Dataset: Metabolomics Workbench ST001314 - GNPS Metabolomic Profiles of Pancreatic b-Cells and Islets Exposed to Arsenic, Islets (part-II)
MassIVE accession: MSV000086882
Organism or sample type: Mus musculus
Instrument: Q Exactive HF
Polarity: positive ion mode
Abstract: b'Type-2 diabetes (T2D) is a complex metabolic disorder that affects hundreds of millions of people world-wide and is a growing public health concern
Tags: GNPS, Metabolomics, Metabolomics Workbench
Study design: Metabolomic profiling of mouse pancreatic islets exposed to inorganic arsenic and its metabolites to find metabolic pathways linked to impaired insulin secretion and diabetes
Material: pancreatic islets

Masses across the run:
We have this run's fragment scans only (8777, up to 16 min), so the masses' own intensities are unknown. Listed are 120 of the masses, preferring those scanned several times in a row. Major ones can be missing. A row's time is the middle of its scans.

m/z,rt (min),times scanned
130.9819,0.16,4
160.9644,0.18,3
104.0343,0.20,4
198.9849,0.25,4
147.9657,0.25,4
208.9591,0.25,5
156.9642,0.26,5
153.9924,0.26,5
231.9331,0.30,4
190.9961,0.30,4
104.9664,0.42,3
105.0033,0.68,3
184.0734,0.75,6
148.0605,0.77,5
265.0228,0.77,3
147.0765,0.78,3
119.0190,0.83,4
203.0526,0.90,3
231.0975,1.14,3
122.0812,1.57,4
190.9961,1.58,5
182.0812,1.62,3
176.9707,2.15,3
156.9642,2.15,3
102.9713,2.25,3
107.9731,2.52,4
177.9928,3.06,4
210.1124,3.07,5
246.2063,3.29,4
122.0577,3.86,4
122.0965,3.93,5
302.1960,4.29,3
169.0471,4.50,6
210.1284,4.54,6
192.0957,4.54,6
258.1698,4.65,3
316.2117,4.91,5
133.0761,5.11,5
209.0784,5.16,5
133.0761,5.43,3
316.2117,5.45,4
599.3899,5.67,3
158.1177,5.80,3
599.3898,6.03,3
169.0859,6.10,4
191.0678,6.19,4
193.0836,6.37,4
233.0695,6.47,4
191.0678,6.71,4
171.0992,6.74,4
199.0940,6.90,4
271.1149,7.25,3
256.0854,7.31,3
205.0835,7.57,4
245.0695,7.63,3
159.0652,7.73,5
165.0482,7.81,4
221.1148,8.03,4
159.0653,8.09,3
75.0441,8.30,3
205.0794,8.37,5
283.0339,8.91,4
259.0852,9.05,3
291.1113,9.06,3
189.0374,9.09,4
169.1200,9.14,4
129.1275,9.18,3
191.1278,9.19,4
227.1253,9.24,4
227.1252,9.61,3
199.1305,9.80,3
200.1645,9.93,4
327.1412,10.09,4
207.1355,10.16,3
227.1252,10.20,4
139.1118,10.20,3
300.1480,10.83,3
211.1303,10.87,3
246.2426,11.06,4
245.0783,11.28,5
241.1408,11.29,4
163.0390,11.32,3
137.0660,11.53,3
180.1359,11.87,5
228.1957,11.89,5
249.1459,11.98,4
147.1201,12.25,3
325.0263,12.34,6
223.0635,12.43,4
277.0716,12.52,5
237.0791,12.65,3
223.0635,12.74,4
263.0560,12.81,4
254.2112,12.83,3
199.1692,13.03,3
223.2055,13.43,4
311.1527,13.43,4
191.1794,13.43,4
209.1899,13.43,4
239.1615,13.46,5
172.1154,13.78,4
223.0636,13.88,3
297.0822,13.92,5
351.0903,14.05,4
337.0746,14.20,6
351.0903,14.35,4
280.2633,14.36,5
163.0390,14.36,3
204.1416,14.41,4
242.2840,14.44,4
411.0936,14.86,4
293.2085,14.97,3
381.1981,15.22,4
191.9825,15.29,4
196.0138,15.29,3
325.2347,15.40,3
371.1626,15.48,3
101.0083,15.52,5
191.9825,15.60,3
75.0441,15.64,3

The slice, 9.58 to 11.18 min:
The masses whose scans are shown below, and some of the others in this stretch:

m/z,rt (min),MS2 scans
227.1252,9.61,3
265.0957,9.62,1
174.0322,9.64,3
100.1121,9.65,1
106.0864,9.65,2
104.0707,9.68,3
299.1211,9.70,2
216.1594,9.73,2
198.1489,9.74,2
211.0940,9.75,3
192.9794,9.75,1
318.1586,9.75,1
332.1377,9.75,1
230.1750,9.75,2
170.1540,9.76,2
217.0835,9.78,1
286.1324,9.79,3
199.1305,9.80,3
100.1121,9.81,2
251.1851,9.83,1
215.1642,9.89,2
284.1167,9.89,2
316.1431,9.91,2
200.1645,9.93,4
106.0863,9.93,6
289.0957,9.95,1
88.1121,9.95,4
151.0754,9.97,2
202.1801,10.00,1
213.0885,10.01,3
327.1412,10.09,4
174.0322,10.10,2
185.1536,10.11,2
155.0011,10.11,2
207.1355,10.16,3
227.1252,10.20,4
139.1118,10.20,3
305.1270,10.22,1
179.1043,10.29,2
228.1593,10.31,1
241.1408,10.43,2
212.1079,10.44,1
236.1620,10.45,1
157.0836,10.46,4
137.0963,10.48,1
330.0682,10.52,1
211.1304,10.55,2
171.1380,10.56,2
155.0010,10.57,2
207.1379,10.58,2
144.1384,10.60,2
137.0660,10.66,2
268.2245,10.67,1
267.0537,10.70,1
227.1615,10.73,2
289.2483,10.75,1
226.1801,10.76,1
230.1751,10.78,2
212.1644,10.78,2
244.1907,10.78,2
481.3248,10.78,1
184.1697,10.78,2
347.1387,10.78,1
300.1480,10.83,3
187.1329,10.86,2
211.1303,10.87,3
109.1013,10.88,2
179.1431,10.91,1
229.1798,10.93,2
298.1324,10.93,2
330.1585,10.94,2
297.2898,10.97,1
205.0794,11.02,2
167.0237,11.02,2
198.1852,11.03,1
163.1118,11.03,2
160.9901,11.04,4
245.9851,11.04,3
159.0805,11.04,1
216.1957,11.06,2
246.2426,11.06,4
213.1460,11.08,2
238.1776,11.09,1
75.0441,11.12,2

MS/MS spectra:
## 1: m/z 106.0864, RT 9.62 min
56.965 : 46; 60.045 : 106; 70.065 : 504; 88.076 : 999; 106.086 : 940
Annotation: [M+H]+ of C4H11NO2: Diethanolamine, OCCNCCO.
Possible structures for C4H11NO2 [M+H]+ (probability):
- Diethanolamine, OCCNCCO: 0.92
- none of these: 0.08
Peak formulas, by exact mass:
- 60.045: C2H6NO+ (C2H6O lost)
- 70.065: C4H8N+ (2 H2O lost)
- 88.076: C4H10NO+ (H2O lost)
- 106.086: precursor

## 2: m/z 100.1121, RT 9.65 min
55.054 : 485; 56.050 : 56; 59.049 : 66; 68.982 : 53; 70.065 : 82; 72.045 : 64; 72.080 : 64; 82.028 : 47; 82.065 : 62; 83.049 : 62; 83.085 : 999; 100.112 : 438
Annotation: Composition C6H14N+; not identified further.
Peak formulas, by exact mass:
- 55.054: C4H7+ (C2H7N lost)
- 56.050: C3H6N+ (C3H8 lost)
- 70.065: C4H8N+ (C2H6 lost)
- 72.080: C4H10N+ (C2H4 lost)
- 83.085: C6H11+ (NH3 lost)
- 100.112: precursor

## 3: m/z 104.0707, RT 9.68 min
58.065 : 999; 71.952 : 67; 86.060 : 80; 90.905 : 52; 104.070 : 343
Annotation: C4H10NO2+; most likely C4H9NO2 as [M+H]+. No structure assigned.
Peak formulas, by exact mass:
- 58.065: C3H8N+ (CH2O2 lost)
- 86.060: C4H8NO+ (H2O lost)
- 104.070: precursor

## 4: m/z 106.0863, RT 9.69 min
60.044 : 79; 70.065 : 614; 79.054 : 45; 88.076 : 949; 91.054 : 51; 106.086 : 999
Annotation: [M+H]+ of C4H11NO2: Diethanolamine, OCCNCCO.
Possible structures for C4H11NO2 [M+H]+ (probability):
- Diethanolamine, OCCNCCO: 0.92
- none of these: 0.08
Peak formulas, by exact mass:
- 60.044: C2H6NO+ (C2H6O lost)
- 70.065: C4H8N+ (2 H2O lost)
- 88.076: C4H10NO+ (H2O lost)
- 106.086: precursor

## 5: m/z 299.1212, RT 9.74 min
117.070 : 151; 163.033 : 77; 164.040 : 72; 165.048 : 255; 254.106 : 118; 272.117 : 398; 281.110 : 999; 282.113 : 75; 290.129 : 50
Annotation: C17H19N2OS+; most likely C17H18N2OS as [M+H]+. No structure assigned.
Possible structures for C17H18N2OS [M+H]+ (probability):
- Cc1ccc2nc(SCC(C)(O)c3ccccc3)[nH]c2c1: 0.23
- none of these: 0.77
Peak formulas, by exact mass:
- 117.070: C9H9+
- 163.033: C8H7N2S+
- 165.048: C8H9N2S+
- 281.110: C17H17N2S+ (H2O lost)

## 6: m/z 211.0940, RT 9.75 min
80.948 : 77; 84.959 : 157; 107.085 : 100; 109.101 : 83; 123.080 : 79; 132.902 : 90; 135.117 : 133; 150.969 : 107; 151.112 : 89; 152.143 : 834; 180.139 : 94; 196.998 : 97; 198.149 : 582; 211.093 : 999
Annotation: Tentative composition C9H16NaO4+. The call may need more than this one scan. Much of the strong signal is not assigned to this ion.

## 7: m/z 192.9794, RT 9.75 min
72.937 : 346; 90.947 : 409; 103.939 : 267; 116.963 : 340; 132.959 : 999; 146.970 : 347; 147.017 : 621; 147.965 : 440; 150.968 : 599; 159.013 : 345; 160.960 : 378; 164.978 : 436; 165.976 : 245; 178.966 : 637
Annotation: Reads as inorganic or metal-containing ion.

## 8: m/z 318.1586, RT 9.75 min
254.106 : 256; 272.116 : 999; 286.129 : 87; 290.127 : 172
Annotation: Precursor loses C2H4 to 290.127, C2H6O to 272.116.

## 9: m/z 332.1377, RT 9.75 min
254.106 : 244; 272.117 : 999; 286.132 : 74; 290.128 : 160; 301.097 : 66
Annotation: Precursor loses C2H2O to 290.128, C2H4O2 to 272.117.

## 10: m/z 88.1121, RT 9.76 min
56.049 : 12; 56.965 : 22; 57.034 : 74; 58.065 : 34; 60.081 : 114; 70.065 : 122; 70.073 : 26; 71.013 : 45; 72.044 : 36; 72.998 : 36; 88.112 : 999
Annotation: C5H14N+; most likely C5H13N as [M+H]+. No structure assigned.

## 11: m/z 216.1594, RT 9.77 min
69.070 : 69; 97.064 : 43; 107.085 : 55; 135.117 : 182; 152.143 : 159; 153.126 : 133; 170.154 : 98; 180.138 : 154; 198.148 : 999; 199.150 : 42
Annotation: C11H22NO3+; most likely C11H21NO3 as [M+H]+. No structure assigned.
Possible structures for C11H21NO3 [M+H]+ (probability):
- 11-amino-11-oxoundecanoic acid, NC(=O)CCCCCCCCCC(=O)O (in silico): 0.19
- 11-amino-2-oxoundecanoic acid, NCCCCCCCCCC(=O)C(=O)O: 0.03
- none of these: 0.78
Peak formulas, by exact mass:
- 69.070: C5H9+
- 97.064: C6H9O+
- 107.085: C8H11+
- 135.117: C10H15+
- 152.143: C10H18N+ (CH2O2 + H2O lost)
- 153.126: C10H17O+ (CH5NO2 lost)
- 170.154: C10H20NO+ (CH2O2 lost)
- 180.138: C11H18NO+ (2 H2O lost)
- 198.148: C11H20NO2+ (H2O lost)

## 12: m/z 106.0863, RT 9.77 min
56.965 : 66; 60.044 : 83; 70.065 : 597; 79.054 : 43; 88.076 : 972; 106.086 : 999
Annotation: [M+H]+ of C4H11NO2: Diethanolamine, OCCNCCO.
Possible structures for C4H11NO2 [M+H]+ (probability):
- Diethanolamine, OCCNCCO: 0.92
- none of these: 0.08
Peak formulas, by exact mass:
- 60.044: C2H6NO+ (C2H6O lost)
- 70.065: C4H8N+ (2 H2O lost)
- 88.076: C4H10NO+ (H2O lost)
- 106.086: precursor

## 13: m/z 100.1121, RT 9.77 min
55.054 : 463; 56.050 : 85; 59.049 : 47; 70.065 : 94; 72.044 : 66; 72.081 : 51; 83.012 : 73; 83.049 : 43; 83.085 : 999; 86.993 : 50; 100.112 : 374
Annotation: Composition C6H14N+; not identified further.
Peak formulas, by exact mass:
- 55.054: C4H7+ (C2H7N lost)
- 56.050: C3H6N+ (C3H8 lost)
- 70.065: C4H8N+ (C2H6 lost)
- 72.081: C4H10N+ (C2H4 lost)
- 83.085: C6H11+ (NH3 lost)
- 100.112: precursor

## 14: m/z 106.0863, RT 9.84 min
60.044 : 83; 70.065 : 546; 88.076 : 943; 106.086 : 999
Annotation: [M+H]+ of C4H11NO2: Diethanolamine, OCCNCCO.
Possible structures for C4H11NO2 [M+H]+ (probability):
- Diethanolamine, OCCNCCO: 0.92
- none of these: 0.08
Peak formulas, by exact mass:
- 60.044: C2H6NO+ (C2H6O lost)
- 70.065: C4H8N+ (2 H2O lost)
- 88.076: C4H10NO+ (H2O lost)
- 106.086: precursor

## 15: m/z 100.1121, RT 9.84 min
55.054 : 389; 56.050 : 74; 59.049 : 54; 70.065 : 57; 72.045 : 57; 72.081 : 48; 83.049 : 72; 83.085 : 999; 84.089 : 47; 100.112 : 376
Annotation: Composition C6H14N+; not identified further.
Peak formulas, by exact mass:
- 55.054: C4H7+ (C2H7N lost)
- 56.050: C3H6N+ (C3H8 lost)
- 70.065: C4H8N+ (C2H6 lost)
- 72.081: C4H10N+ (C2H4 lost)
- 83.085: C6H11+ (NH3 lost)
- 100.112: precursor

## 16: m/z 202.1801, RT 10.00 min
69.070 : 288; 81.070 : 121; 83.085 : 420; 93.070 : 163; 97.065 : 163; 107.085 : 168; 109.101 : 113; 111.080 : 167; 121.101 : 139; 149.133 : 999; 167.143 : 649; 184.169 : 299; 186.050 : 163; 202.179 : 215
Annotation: Composition C11H24NO2+; not identified further.
Peak formulas, by exact mass:
- 69.070: C5H9+
- 81.070: C6H9+
- 83.085: C6H11+
- 93.070: C7H9+
- 97.065: C6H9O+
- 107.085: C8H11+
- 109.101: C8H13+
- 111.080: C7H11O+
- 121.101: C9H13+
- 149.133: C11H17+ (2 H2O + NH3 lost)
- 167.143: C11H19O+ (H2O + NH3 lost)
- 184.169: C11H22NO+ (H2O lost)
- 202.179: precursor

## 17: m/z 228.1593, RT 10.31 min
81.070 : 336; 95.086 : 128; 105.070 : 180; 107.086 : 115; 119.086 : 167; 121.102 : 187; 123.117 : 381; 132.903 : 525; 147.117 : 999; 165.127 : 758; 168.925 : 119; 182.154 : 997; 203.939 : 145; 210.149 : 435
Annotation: Composition C12H22NO3+; not identified further.
Peak formulas, by exact mass:
- 81.070: C6H9+
- 95.086: C7H11+
- 105.070: C8H9+
- 107.086: C8H11+
- 119.086: C9H11+
- 121.102: C9H13+
- 123.117: C9H15+
- 147.117: C11H15+
- 165.127: C11H17O+ (CH5NO2 lost)
- 182.154: C11H20NO+ (CH2O2 lost)
- 210.149: C12H20NO2+ (H2O lost)

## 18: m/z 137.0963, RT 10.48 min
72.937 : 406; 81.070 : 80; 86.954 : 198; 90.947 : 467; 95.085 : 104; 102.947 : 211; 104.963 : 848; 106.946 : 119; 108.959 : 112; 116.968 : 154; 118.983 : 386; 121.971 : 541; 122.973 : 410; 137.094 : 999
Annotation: Precursor loses C2H2O to 95.085.

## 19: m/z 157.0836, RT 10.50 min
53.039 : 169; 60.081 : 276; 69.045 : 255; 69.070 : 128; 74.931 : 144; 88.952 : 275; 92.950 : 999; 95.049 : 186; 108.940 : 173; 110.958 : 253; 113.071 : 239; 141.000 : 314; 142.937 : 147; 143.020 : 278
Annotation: Tentative composition C6H14NaO3+. The call may need more than this one scan.

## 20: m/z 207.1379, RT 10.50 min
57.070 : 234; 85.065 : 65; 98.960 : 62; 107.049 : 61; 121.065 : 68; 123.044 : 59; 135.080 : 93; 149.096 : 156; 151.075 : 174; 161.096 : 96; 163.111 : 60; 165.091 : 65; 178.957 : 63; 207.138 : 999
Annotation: C13H19O2+; most likely C13H18O2 as [M+H]+. No structure assigned.
Peak formulas, by exact mass:
- 57.070: C4H9+
- 85.065: C5H9O+
- 107.049: C7H7O+
- 121.065: C8H9O+ (C5H10O lost)
- 123.044: C7H7O2+ (C6H12 lost)
- 135.080: C9H11O+ (C4H8O lost)
- 149.096: C10H13O+ (C3H6O lost)
- 151.075: C9H11O2+ (C4H8 lost)
- 161.096: C11H13O+ (C2H6O lost)
- 163.111: C11H15O+ (C2H4O lost)
- 165.091: C10H13O2+ (C3H6 lost)
- 207.138: precursor

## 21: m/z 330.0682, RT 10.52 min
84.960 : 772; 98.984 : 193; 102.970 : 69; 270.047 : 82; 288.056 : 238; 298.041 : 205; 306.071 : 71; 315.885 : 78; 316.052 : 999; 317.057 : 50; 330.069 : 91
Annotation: Precursor loses CH4O to 298.041, C2H2O to 288.056.

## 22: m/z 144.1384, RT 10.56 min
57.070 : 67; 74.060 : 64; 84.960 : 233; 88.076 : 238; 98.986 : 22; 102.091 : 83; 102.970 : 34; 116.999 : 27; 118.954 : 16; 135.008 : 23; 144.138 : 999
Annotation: C8H18NO+; most likely C8H17NO as [M+H]+. No structure assigned.
Possible structures for C8H17NO [M+H]+ (probability):
- Octanamide, CCCCCCCC(N)=O: 0.50
- 4-ethylhexanamide, CCC(CC)CCC(N)=O: 0.03
- none of these: 0.47
Peak formulas, by exact mass:
- 57.070: C4H9+ (C4H9NO lost)
- 74.060: C3H8NO+ (C5H10 lost)
- 88.076: C4H10NO+ (C4H8 lost)
- 102.091: C5H12NO+ (C3H6 lost)
- 144.138: precursor

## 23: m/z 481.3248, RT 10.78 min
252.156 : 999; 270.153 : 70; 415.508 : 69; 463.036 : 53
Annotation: C24H46N2NaO6+; most likely C12H23NO3 as [2M+Na]+. No structure assigned. This ion alone may not settle the call.
Peak formulas, by exact mass:
- 252.156: C12H23NNaO3+

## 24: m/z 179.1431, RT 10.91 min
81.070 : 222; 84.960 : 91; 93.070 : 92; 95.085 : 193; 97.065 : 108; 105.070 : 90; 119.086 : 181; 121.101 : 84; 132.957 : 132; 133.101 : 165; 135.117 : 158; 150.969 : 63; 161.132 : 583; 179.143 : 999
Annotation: Composition C12H19O+; not identified further. May be an in-source fragment.
Peak formulas, by exact mass:
- 81.070: C6H9+ (C6H10O lost)
- 93.070: C7H9+ (C5H10O lost)
- 95.085: C7H11+ (C5H8O lost)
- 97.065: C6H9O+ (C6H10 lost)
- 105.070: C8H9+ (C4H10O lost)
- 119.086: C9H11+ (C3H8O lost)
- 121.101: C9H13+ (C3H6O lost)
- 133.101: C10H13+ (C2H6O lost)
- 135.117: C10H15+ (C2H4O lost)
- 161.132: C12H17+ (H2O lost)
- 179.143: precursor

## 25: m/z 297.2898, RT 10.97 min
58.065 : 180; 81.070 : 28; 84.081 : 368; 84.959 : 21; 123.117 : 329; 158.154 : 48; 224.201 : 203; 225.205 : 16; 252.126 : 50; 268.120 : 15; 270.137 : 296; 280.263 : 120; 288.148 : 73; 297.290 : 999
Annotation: C18H37N2O+; most likely C18H36N2O as [M+H]+. No structure assigned.
Possible structures for C18H36N2O [M+H]+ (probability):
- N-(2,2,6,6-tetramethylpiperidin-4-yl)nonanamide, CCCCCCCCC(=O)NC1CC(C)(C)NC(C)(C)C1: 0.46
- none of these: 0.54
Peak formulas, by exact mass:
- 58.065: C3H8N+
- 81.070: C6H9+
- 84.081: C5H10N+
- 123.117: C9H15+
- 158.154: C9H20NO+
- 224.201: C14H26NO+ (C4H11N lost)
- 280.263: C18H34NO+ (NH3 lost)
- 297.290: precursor

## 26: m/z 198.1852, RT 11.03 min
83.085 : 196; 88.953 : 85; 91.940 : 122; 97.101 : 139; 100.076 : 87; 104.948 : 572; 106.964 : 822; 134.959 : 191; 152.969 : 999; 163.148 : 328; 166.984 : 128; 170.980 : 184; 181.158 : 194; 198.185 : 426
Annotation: Tentative composition C12H24NO+. Much of the strong signal is not assigned to this ion.

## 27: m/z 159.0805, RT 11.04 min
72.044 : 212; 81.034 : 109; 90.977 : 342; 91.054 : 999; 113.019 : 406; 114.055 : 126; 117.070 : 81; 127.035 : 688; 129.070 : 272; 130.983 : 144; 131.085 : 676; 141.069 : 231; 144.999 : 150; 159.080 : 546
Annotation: C11H11O+; most likely C11H10O as [M+H]+. No structure assigned.
Peak formulas, by exact mass:
- 81.034: C5H5O+ (C6H6 lost)
- 91.054: C7H7+ (C4H4O lost)
- 117.070: C9H9+ (C2H2O lost)
- 129.070: C10H9+ (CH2O lost)
- 131.085: C10H11+ (CO lost)
- 141.069: C11H9+ (H2O lost)
- 159.080: precursor

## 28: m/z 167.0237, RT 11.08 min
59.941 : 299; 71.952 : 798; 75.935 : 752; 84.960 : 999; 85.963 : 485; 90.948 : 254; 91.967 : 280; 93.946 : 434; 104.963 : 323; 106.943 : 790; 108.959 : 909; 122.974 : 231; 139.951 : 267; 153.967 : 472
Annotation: Reads as inorganic or metal-containing ion.

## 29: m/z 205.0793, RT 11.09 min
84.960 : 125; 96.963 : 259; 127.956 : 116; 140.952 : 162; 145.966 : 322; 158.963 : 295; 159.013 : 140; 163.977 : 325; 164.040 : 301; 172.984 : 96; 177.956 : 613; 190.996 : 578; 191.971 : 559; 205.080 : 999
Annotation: Tentative composition C11H13N2S+. The call may need more than this one scan. Much of the strong signal is not assigned to this ion.

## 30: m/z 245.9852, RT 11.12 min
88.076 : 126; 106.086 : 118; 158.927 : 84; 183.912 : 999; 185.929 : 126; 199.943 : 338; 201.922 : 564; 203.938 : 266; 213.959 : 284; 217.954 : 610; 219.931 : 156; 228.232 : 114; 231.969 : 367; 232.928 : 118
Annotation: Reads as inorganic or metal-containing ion.

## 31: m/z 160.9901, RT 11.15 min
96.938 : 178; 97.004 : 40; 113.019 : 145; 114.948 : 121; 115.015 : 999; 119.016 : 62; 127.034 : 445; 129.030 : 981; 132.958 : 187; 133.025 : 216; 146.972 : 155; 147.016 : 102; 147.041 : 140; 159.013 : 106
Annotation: Reads as magnesium adduct ion (MgC7H5OS+).

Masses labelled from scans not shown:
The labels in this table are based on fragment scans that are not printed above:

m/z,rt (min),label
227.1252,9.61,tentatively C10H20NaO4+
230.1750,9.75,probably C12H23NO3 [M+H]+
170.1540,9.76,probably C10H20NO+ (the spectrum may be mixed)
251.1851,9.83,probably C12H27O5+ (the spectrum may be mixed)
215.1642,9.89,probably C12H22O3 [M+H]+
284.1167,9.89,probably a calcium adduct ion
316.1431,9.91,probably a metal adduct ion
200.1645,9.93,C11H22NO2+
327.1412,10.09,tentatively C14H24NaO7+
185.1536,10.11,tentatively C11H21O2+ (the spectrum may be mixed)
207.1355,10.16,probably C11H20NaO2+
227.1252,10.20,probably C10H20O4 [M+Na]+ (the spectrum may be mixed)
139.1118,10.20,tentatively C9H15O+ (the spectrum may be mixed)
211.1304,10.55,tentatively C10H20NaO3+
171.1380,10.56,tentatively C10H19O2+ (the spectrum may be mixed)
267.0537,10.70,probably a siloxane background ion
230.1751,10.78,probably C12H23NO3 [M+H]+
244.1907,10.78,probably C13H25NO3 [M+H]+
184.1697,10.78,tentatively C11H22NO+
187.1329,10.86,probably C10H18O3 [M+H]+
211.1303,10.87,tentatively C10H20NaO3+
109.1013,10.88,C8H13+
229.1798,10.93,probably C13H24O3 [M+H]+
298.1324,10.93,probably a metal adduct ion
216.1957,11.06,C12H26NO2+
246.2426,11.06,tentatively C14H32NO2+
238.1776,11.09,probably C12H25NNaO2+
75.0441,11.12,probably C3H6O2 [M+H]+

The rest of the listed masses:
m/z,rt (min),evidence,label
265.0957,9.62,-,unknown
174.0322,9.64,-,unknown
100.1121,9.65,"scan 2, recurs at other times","C6H14N+ (perhaps background, or a peak's tail)"
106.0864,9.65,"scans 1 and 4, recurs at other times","Diethanolamine, C4H11NO2 [M+H]+, usually a lab contaminant (perhaps background, or a peak's tail)"
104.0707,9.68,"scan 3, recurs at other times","probably C4H9NO2 [M+H]+ (perhaps background, or a peak's tail)"
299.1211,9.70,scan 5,probably C17H18N2OS [M+H]+
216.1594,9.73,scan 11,probably C11H21NO3 [M+H]+
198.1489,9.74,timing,probably [M+H-H2O]+ of the molecule that gives 216.1594 (C11H21NO3)
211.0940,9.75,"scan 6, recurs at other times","tentatively C9H16NaO4+ (the spectrum may be mixed) (perhaps background, or a peak's tail)"
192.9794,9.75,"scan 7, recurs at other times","probably an inorganic or metal-containing ion (perhaps background, or a peak's tail)"
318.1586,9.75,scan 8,unknown
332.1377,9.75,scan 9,unknown
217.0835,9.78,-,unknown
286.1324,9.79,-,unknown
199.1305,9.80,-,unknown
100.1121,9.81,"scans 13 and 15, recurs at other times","C6H14N+ (perhaps background, or a peak's tail)"
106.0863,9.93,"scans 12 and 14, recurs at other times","Diethanolamine, C4H11NO2 [M+H]+, usually a lab contaminant (perhaps background, or a peak's tail)"
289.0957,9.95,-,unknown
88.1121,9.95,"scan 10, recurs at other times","probably C5H13N [M+H]+ (perhaps background, or a peak's tail)"
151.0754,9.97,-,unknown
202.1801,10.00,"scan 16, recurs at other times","C11H24NO2+ (perhaps background, or a peak's tail)"
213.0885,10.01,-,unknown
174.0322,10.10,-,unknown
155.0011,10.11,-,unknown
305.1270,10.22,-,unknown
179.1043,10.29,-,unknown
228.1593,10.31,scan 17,C12H22NO3+
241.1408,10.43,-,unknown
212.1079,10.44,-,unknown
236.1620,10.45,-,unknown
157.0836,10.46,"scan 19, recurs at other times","tentatively C6H14NaO3+ (perhaps background, or a peak's tail)"
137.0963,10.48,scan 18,unknown
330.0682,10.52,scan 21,unknown
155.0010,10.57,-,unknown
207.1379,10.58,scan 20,probably C13H18O2 [M+H]+
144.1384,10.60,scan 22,probably C8H17NO [M+H]+
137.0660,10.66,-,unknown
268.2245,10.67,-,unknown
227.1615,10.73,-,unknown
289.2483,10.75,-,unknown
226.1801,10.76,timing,probably [M+H-H2O]+ of the molecule that gives 244.1907 (C13H25NO3)
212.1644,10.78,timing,probably [M+H-H2O]+ of the molecule that gives 230.1751 (C12H23NO3)
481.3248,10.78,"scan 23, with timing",probably [2M+Na]+ of the molecule that gives 230.1751 (C12H23NO3)
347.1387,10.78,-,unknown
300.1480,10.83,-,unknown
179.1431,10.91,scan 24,C12H19O+
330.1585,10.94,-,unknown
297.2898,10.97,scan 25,probably C18H36N2O [M+H]+
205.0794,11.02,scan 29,tentatively C11H13N2S+ (the spectrum may be mixed)
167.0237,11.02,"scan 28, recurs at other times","probably an inorganic or metal-containing ion (perhaps background, or a peak's tail)"
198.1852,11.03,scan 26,tentatively C12H24NO+ (the spectrum may be mixed)
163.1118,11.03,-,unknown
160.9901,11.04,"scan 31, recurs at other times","probably a magnesium adduct ion (perhaps background, or a peak's tail)"
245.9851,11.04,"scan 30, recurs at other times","probably an inorganic or metal-containing ion (perhaps background, or a peak's tail)"
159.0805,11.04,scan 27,probably C11H10O [M+H]+
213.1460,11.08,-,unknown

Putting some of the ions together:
- At 9.73 min, 2 masses probably come from one molecule, C11H21NO3: 216.1594 [M+H]+ and 198.1489 [M+H-H2O]+.
- At 10.78 min, 3 masses probably come from one molecule, C12H23NO3: 230.1751 [M+H]+, 212.1644 [M+H-H2O]+ and 481.3248 [2M+Na]+.
- At 10.78 min, 2 masses probably come from one molecule, C13H25NO3: 244.1907 [M+H]+ and 226.1801 [M+H-H2O]+.